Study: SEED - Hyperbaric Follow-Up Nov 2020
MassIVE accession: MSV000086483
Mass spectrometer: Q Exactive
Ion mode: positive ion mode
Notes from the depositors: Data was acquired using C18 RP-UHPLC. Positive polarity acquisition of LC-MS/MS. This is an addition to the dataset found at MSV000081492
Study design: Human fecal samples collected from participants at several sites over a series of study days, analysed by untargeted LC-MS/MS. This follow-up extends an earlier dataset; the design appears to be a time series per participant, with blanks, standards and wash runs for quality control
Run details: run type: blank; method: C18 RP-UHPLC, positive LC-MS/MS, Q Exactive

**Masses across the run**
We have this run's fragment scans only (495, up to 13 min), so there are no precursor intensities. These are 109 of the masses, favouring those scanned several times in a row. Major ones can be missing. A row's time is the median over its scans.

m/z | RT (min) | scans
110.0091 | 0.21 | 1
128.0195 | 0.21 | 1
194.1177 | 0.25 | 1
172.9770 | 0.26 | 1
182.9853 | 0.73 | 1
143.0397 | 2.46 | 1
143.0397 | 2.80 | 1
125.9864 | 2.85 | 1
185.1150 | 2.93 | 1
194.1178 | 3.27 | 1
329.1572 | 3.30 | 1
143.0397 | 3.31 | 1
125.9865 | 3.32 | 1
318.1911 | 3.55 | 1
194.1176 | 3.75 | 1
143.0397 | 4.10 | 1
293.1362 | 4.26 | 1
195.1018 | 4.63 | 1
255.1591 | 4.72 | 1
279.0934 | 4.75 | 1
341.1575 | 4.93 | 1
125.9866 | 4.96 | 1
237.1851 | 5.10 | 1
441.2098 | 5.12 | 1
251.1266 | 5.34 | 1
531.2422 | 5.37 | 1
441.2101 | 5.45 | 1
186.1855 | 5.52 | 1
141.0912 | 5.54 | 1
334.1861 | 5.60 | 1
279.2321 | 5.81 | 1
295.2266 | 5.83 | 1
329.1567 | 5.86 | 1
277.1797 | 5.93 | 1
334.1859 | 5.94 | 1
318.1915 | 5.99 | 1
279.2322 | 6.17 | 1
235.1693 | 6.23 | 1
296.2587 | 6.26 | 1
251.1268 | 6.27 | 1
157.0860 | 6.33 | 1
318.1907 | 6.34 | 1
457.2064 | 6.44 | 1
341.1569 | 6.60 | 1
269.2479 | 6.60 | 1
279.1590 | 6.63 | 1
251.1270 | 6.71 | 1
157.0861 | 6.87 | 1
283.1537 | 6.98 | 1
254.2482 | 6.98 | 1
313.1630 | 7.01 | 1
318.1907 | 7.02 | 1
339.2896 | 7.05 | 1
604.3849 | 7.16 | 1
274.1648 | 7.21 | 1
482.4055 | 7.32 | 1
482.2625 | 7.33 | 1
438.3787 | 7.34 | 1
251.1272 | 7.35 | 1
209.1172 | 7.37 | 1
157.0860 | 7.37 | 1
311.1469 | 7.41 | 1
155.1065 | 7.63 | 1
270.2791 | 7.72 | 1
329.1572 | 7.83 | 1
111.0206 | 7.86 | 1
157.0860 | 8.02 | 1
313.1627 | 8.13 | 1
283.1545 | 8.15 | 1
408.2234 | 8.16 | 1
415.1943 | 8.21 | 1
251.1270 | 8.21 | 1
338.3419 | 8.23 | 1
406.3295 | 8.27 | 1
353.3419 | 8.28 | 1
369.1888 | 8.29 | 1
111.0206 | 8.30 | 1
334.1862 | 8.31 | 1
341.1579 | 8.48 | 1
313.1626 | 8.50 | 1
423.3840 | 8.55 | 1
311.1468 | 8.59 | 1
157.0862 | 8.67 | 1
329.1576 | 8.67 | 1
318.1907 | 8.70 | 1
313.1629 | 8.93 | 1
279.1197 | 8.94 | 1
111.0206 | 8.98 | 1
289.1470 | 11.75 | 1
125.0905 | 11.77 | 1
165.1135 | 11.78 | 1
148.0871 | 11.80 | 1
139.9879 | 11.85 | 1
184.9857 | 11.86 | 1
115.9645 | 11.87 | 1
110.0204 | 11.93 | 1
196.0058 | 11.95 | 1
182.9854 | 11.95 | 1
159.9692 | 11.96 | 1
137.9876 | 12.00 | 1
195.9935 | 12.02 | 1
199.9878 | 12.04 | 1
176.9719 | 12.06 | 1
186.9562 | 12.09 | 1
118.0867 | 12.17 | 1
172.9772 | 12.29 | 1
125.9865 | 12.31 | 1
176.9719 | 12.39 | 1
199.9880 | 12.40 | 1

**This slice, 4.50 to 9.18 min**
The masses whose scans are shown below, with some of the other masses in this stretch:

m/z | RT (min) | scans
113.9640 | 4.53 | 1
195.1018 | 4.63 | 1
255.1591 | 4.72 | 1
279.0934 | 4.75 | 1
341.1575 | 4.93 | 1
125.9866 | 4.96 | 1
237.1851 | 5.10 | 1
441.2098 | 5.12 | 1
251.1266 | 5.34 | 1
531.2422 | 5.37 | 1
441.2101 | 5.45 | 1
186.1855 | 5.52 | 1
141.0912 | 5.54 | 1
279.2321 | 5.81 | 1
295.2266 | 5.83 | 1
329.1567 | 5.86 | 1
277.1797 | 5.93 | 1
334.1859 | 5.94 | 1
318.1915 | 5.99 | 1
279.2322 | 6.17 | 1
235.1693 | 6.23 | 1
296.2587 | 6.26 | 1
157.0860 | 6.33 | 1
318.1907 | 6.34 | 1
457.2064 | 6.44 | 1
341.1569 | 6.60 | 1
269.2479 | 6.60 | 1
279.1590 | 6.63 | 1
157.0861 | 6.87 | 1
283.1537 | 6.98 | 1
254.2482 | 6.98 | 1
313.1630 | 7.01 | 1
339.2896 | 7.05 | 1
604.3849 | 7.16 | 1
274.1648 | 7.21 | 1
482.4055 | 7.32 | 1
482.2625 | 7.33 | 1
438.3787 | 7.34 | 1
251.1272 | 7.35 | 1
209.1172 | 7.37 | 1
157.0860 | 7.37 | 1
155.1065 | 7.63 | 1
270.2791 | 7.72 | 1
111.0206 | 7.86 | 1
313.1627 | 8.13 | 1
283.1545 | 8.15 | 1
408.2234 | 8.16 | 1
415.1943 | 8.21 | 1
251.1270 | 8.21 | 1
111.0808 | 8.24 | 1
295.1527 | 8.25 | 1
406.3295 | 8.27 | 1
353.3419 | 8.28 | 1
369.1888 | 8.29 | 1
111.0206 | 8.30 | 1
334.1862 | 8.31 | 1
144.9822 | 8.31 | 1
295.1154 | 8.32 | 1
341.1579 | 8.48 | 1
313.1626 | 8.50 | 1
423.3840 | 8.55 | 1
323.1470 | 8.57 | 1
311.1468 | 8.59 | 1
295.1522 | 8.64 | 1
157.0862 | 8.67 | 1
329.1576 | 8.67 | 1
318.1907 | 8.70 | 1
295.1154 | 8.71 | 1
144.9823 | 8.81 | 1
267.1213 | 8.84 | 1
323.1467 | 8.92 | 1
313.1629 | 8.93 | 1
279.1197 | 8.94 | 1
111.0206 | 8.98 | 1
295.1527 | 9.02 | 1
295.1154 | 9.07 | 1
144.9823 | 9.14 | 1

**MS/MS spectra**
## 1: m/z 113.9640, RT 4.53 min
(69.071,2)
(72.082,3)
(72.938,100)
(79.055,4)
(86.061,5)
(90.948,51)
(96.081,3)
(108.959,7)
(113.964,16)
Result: Probably not a sample metabolite as such: iron adduct ion, FeC2H4NO+.

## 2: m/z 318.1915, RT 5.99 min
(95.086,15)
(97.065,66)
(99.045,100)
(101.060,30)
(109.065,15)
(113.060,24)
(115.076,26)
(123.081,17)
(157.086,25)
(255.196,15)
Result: Ion C15H28NO6+, likely [M+NH4]+ of C15H24O6; structure open.
Peaks:
95.086 C7H11+
97.065 C6H9O+
99.045 C5H7O2+
101.060 C5H9O2+
109.065 C7H9O+
113.060 C6H9O2+
115.076 C6H11O2+
157.086 C8H13O3+

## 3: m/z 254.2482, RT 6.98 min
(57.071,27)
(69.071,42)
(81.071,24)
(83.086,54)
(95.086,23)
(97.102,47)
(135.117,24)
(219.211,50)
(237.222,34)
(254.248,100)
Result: Ion C16H32NO+, likely [M+H]+ of C16H31NO; structure open. Class: Fatty Acyls.
Peaks:
57.071 C4H9+
69.071 C5H9+
81.071 C6H9+
83.086 C6H11+
95.086 C7H11+
97.102 C7H13+
135.117 C10H15+
219.211 C16H27+ (H2O + NH3 lost)
237.222 C16H29O+ (NH3 lost)
254.248 C16H32NO+ precursor

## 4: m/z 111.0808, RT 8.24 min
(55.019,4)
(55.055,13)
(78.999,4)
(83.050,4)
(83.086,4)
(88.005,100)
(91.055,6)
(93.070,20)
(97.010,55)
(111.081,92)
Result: Ion C7H11O+, likely [M+H]+ of C7H10O; structure open. Much of the strong signal is not assigned to this ion.

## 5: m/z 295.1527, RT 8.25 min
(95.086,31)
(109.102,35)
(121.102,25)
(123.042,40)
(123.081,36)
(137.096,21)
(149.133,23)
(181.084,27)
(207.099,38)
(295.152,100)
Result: Ion formula probably C14H24NaO5+. This ion alone may not settle the call.
Peaks:
95.086 C7H11+
109.102 C8H13+
121.102 C9H13+
123.042 C5H8NaO2+
137.096 C9H13O+
149.133 C11H17+
181.084 C8H14NaO3+
207.099 C10H16NaO3+ (C4H8O2 lost)
295.152 C14H24NaO5+ precursor

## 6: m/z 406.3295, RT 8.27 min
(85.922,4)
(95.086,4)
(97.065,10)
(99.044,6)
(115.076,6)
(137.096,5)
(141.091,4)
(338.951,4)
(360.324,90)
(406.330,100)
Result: Ion formula probably C23H45NNaO3+.
Peaks:
95.086 C7H11+
97.065 C6H9O+
99.044 C5H7O2+
115.076 C6H11O2+
137.096 C9H13O+
141.091 C8H13O2+
360.324 C22H43NNaO+ (CH2O2 lost)
406.330 C23H45NNaO3+ precursor
Structure candidates for C23H45NO3 [M+Na]+, most likely first:
11-(dodecanoylamino)undecanoic acid, CCCCCCCCCCCC(=O)NCCCCCCCCCCC(=O)O 0.04
Serinolamide A, CCCCCCCCCCCCCC=CCCC(=O)N(C)C(CO)COC 0.03
CCCCCCCCCCN(CCCCCCCC)C(=O)C(C)OC(C)=O (in silico) 0.03
none of these 0.90

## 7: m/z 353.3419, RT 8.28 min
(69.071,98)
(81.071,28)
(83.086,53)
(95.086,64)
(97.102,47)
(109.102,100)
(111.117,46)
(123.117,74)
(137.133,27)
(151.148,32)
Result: Ion C23H45O2+, likely [M+H]+ of C23H44O2; structure open.
Peaks:
69.071 C5H9+
81.071 C6H9+
83.086 C6H11+
95.086 C7H11+
97.102 C7H13+
109.102 C8H13+
111.117 C8H15+
123.117 C9H15+
137.133 C10H17+
151.148 C11H19+

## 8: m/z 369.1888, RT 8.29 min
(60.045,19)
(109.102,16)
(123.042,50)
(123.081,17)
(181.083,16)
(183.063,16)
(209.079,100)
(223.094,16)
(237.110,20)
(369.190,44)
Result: By mass alone: 109.102 C8H13+.

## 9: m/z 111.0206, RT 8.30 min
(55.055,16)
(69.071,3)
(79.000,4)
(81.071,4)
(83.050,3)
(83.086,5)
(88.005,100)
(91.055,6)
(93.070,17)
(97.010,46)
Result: No annotation.

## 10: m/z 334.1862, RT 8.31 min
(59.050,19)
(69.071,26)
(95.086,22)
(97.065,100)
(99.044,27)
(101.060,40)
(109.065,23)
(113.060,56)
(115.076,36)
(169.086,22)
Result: Ion C15H28NO7+, likely [M+NH4]+ of C15H24O7; structure open.
Peaks:
59.050 C3H7O+
69.071 C5H9+
95.086 C7H11+
97.065 C6H9O+
99.044 C5H7O2+
101.060 C5H9O2+
109.065 C7H9O+
113.060 C6H9O2+
115.076 C6H11O2+
169.086 C9H13O3+
Structure candidates for C15H24O7 [M+NH4]+, most likely first:
CC1(C)OCC(C2OC(C)(C)OC2C2OC(C)(C)OC2=O)O1 0.11
none of these 0.89

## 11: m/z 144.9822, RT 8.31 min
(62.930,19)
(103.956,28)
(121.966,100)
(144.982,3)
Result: Likely inorganic or metal-containing ion.

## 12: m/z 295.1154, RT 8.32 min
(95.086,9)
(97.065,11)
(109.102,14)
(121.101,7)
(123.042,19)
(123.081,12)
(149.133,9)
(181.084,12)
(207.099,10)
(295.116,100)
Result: Ion formula probably C13H20NaO6+.
Peaks:
95.086 C7H11+
97.065 C6H9O+
109.102 C8H13+
121.101 C9H13+
123.042 C5H8NaO2+
149.133 C11H17+
181.084 C8H14NaO3+
207.099 C10H16NaO3+ (C3H4O3 lost)
295.116 C13H20NaO6+ precursor

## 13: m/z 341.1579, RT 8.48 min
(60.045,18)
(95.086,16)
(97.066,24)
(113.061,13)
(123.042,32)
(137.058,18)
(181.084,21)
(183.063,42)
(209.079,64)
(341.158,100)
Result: Ion C15H26NaO7+, likely [M+Na]+ of C15H26O7; structure open.
Peaks:
95.086 C7H11+
97.066 C6H9O+
113.061 C6H9O2+
123.042 C5H8NaO2+
137.058 C6H10NaO2+
181.084 C8H14NaO3+
183.063 C7H12NaO4+
209.079 C9H14NaO4+
341.158 C15H26NaO7+ precursor

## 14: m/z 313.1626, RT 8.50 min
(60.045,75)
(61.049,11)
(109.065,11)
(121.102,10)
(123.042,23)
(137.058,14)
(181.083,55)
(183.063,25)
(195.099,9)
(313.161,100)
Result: Ion formula probably C14H26NaO6+. This spectrum alone may not be enough to confirm it.
Peaks:
109.065 C7H9O+
121.102 C9H13+
123.042 C5H8NaO2+
137.058 C6H10NaO2+
181.083 C8H14NaO3+
183.063 C7H12NaO4+
195.099 C9H16NaO3+
313.161 C14H26NaO6+ precursor

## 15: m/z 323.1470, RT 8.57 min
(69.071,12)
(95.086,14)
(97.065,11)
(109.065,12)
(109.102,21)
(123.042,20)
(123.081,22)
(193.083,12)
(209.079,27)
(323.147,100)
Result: Ion C15H24NaO6+, likely [M+Na]+ of C15H24O6; structure open.
Peaks:
69.071 C5H9+
95.086 C7H11+
97.065 C6H9O+
109.065 C7H9O+
109.102 C8H13+
123.042 C5H8NaO2+
193.083 C9H14NaO3+
209.079 C9H14NaO4+
323.147 C15H24NaO6+ precursor

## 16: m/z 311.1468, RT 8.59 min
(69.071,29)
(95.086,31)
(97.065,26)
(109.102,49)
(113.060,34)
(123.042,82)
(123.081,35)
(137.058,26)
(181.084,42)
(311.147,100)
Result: Ion formula probably C14H24NaO6+.
Peaks:
69.071 C5H9+
95.086 C7H11+
97.065 C6H9O+
109.102 C8H13+
113.060 C6H9O2+
123.042 C5H8NaO2+
137.058 C6H10NaO2+
181.084 C8H14NaO3+
311.147 C14H24NaO6+ precursor

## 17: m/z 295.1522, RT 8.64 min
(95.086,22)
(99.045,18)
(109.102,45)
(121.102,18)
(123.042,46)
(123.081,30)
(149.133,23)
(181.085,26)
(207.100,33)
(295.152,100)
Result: Ion formula probably C14H24NaO5+. This ion alone may not settle the call.
Peaks:
95.086 C7H11+
99.045 C5H7O2+
109.102 C8H13+
121.102 C9H13+
123.042 C5H8NaO2+
149.133 C11H17+
181.085 C8H14NaO3+
207.100 C10H16NaO3+ (C4H8O2 lost)
295.152 C14H24NaO5+ precursor

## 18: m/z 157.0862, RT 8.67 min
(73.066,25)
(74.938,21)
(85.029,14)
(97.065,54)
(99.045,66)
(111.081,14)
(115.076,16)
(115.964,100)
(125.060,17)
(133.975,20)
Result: Ion formula C8H13O3+; adduct and structure open.
Peaks:
73.066 C4H9O+ (C4H4O2 lost)
85.029 C4H5O2+ (C4H8O lost)
97.065 C6H9O+ (C2H4O2 lost)
99.045 C5H7O2+ (C3H6O lost)
111.081 C7H11O+ (CH2O2 lost)
115.076 C6H11O2+ (C2H2O lost)
125.060 C7H9O2+ (CH4O lost)
Structure candidates for C8H12O3 [M+H]+, most likely first:
4-hydroxy-6-methoxyhepta-3,5-dien-2-one, COC(C)=CC(O)=CC(C)=O 0.30
none of these 0.70

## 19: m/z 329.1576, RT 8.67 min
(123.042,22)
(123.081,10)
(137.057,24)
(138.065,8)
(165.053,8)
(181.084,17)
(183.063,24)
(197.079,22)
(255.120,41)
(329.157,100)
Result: Ion C14H26NaO7+, likely [M+Na]+ of C14H26O7; structure open.
Peaks:
123.042 C5H8NaO2+
137.057 C6H10NaO2+
165.053 C7H10NaO3+
181.084 C8H14NaO3+
183.063 C7H12NaO4+
197.079 C8H14NaO4+
255.120 C11H20NaO5+ (C3H6O2 lost)
329.157 C14H26NaO7+ precursor

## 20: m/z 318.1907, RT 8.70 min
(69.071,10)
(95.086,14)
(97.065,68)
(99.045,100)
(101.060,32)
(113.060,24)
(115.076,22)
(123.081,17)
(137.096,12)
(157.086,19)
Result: Ion C15H28NO6+, likely [M+NH4]+ of C15H24O6; structure open.
Peaks:
69.071 C5H9+
95.086 C7H11+
97.065 C6H9O+
99.045 C5H7O2+
101.060 C5H9O2+
113.060 C6H9O2+
115.076 C6H11O2+
137.096 C9H13O+
157.086 C8H13O3+

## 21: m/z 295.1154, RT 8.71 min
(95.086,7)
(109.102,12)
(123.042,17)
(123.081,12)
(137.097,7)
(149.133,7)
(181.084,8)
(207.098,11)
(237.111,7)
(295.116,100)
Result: Ion formula probably C13H20NaO6+.
Peaks:
95.086 C7H11+
109.102 C8H13+
123.042 C5H8NaO2+
137.097 C9H13O+
149.133 C11H17+
181.084 C8H14NaO3+
237.111 C11H18NaO4+ (C2H2O2 lost)
295.116 C13H20NaO6+ precursor

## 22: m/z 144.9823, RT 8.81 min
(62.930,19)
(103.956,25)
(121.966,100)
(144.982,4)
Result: Likely inorganic or metal-containing ion.

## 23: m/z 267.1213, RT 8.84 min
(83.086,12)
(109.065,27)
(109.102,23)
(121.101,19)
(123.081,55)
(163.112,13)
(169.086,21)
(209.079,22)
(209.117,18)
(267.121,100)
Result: Ion C12H20NaO5+, likely [M+Na]+ of C12H20O5; structure open.
Peaks:
83.086 C6H11+
109.065 C7H9O+
109.102 C8H13+
121.101 C9H13+
163.112 C11H15O+
169.086 C9H13O3+ (C3H7NaO2 lost)
209.079 C9H14NaO4+ (C3H6O lost)
209.117 C12H17O3+
267.121 C12H20NaO5+ precursor

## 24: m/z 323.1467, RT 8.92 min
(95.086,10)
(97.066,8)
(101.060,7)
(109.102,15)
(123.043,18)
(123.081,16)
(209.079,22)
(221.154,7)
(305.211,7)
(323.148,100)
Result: Ion formula probably C15H24NaO6+.
Peaks:
95.086 C7H11+
97.066 C6H9O+
101.060 C5H9O2+
109.102 C8H13+
123.043 C5H8NaO2+
209.079 C9H14NaO4+
221.154 C14H21O2+
323.148 C15H24NaO6+ precursor

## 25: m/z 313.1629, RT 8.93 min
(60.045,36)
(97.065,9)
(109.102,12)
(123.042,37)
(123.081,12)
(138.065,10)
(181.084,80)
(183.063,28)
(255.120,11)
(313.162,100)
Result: Ion C14H26NaO6+, likely [M+Na]+ of C14H26O6; structure open.
Peaks:
97.065 C6H9O+
109.102 C8H13+
123.042 C5H8NaO2+
181.084 C8H14NaO3+
183.063 C7H12NaO4+
313.162 C14H26NaO6+ precursor

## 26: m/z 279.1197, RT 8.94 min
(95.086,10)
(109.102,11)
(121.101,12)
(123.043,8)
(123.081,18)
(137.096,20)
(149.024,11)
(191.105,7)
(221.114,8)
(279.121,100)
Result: By mass alone: 137.096 C9H13O+, 121.101 C9H13+, 109.102 C8H13+, 95.086 C7H11+. Formula candidates: C11H23N2O2S2+, score 0.14.

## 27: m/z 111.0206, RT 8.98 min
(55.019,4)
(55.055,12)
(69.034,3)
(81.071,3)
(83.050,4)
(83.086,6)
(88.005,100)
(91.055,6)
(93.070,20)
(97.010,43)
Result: Unknown.

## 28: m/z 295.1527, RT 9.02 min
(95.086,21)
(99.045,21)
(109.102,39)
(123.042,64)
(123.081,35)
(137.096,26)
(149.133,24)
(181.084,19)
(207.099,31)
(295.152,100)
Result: By mass alone: 149.133 C11H17+, 137.096 C9H13O+, 109.102 C8H13+, 99.045 C5H7O2+, 95.086 C7H11+.

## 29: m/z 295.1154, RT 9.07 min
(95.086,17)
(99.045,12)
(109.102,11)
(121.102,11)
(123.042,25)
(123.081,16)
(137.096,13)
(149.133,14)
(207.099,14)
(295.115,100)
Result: Ion formula probably C13H20NaO6+.
Peaks:
95.086 C7H11+
99.045 C5H7O2+
109.102 C8H13+
121.102 C9H13+
123.042 C5H8NaO2+
137.096 C9H13O+
149.133 C11H17+
207.099 C10H16NaO3+ (C3H4O3 lost)
295.115 C13H20NaO6+ precursor

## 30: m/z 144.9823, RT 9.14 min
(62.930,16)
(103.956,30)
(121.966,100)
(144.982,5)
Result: Likely inorganic or metal-containing ion.

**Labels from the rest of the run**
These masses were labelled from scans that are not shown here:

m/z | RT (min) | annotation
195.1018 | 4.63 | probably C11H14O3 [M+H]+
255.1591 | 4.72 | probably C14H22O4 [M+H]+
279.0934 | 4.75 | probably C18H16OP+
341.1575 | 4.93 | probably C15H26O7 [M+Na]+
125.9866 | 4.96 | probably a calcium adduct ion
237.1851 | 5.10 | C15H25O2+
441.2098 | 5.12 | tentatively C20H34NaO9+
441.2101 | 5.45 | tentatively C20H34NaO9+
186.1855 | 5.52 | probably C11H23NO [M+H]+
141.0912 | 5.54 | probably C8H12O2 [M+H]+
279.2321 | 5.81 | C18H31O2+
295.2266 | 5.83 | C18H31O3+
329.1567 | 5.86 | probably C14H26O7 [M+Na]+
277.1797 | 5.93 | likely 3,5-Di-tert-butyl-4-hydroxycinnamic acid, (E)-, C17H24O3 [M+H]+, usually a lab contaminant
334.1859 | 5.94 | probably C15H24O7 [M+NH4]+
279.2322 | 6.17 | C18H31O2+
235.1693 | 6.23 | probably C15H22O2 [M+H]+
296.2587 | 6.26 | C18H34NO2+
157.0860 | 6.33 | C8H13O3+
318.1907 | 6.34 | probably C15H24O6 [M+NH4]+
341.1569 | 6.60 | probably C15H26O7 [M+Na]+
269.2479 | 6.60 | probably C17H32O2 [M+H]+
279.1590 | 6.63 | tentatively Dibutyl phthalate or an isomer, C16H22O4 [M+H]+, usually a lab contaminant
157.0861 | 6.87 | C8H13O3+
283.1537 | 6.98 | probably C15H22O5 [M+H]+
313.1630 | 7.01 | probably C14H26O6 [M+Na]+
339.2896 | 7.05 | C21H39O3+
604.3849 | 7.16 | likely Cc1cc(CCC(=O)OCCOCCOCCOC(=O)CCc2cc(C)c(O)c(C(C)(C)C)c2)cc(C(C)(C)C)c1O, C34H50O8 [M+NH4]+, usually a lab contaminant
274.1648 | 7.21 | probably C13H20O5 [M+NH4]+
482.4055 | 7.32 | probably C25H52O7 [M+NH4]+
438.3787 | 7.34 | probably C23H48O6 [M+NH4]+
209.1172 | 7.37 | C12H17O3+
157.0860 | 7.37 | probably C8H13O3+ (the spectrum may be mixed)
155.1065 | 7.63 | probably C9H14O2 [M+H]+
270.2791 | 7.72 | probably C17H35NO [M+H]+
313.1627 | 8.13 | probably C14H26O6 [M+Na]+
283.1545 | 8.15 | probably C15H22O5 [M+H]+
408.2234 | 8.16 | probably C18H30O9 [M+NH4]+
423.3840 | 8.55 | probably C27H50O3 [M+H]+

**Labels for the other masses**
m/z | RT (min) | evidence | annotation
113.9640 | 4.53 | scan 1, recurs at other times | probably an iron adduct ion (perhaps background, or a peak's tail)
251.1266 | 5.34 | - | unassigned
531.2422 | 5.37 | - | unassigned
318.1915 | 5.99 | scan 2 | probably C15H24O6 [M+NH4]+
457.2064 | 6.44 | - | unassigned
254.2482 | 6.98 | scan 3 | probably C16H31NO [M+H]+
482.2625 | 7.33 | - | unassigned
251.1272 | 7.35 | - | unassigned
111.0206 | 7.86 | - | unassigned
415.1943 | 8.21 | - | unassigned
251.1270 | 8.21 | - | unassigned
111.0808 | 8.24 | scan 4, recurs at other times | probably C7H10O [M+H]+ (the spectrum may be mixed) (perhaps background, or a peak's tail)
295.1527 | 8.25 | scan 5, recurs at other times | tentatively C14H24NaO5+ (perhaps background, or a peak's tail)
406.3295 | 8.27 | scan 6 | tentatively C23H45NNaO3+
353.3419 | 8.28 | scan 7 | probably C23H44O2 [M+H]+
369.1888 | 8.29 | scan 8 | unassigned
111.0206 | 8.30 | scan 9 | unassigned
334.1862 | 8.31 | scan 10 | probably C15H24O7 [M+NH4]+
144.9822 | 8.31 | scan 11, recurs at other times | probably an inorganic or metal-containing ion (perhaps background, or a peak's tail)
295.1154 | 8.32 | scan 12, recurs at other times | tentatively C13H20NaO6+ (perhaps background, or a peak's tail)
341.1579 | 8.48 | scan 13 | probably C15H26O7 [M+Na]+
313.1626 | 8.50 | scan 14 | tentatively C14H26NaO6+
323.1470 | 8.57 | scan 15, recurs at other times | probably C15H24O6 [M+Na]+ (perhaps background, or a peak's tail)
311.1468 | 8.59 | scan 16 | tentatively C14H24NaO6+
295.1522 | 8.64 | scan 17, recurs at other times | tentatively C14H24NaO5+ (perhaps background, or a peak's tail)
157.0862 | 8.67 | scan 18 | C8H13O3+
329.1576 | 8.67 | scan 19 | probably C14H26O7 [M+Na]+
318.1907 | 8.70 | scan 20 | probably C15H24O6 [M+NH4]+
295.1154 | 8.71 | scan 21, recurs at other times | tentatively C13H20NaO6+ (perhaps background, or a peak's tail)
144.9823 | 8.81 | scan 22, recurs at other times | probably an inorganic or metal-containing ion (perhaps background, or a peak's tail)
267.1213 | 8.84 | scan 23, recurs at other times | probably C12H20O5 [M+Na]+ (perhaps background, or a peak's tail)
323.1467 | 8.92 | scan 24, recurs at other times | tentatively C15H24NaO6+ (perhaps background, or a peak's tail)
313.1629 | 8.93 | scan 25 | probably C14H26O6 [M+Na]+
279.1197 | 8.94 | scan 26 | unassigned
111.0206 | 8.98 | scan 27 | unassigned
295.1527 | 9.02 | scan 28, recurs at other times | unassigned (perhaps background, or a peak's tail)
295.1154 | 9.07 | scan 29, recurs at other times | tentatively C13H20NaO6+ (perhaps background, or a peak's tail)
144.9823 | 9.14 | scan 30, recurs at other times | probably an inorganic or metal-containing ion (perhaps background, or a peak's tail)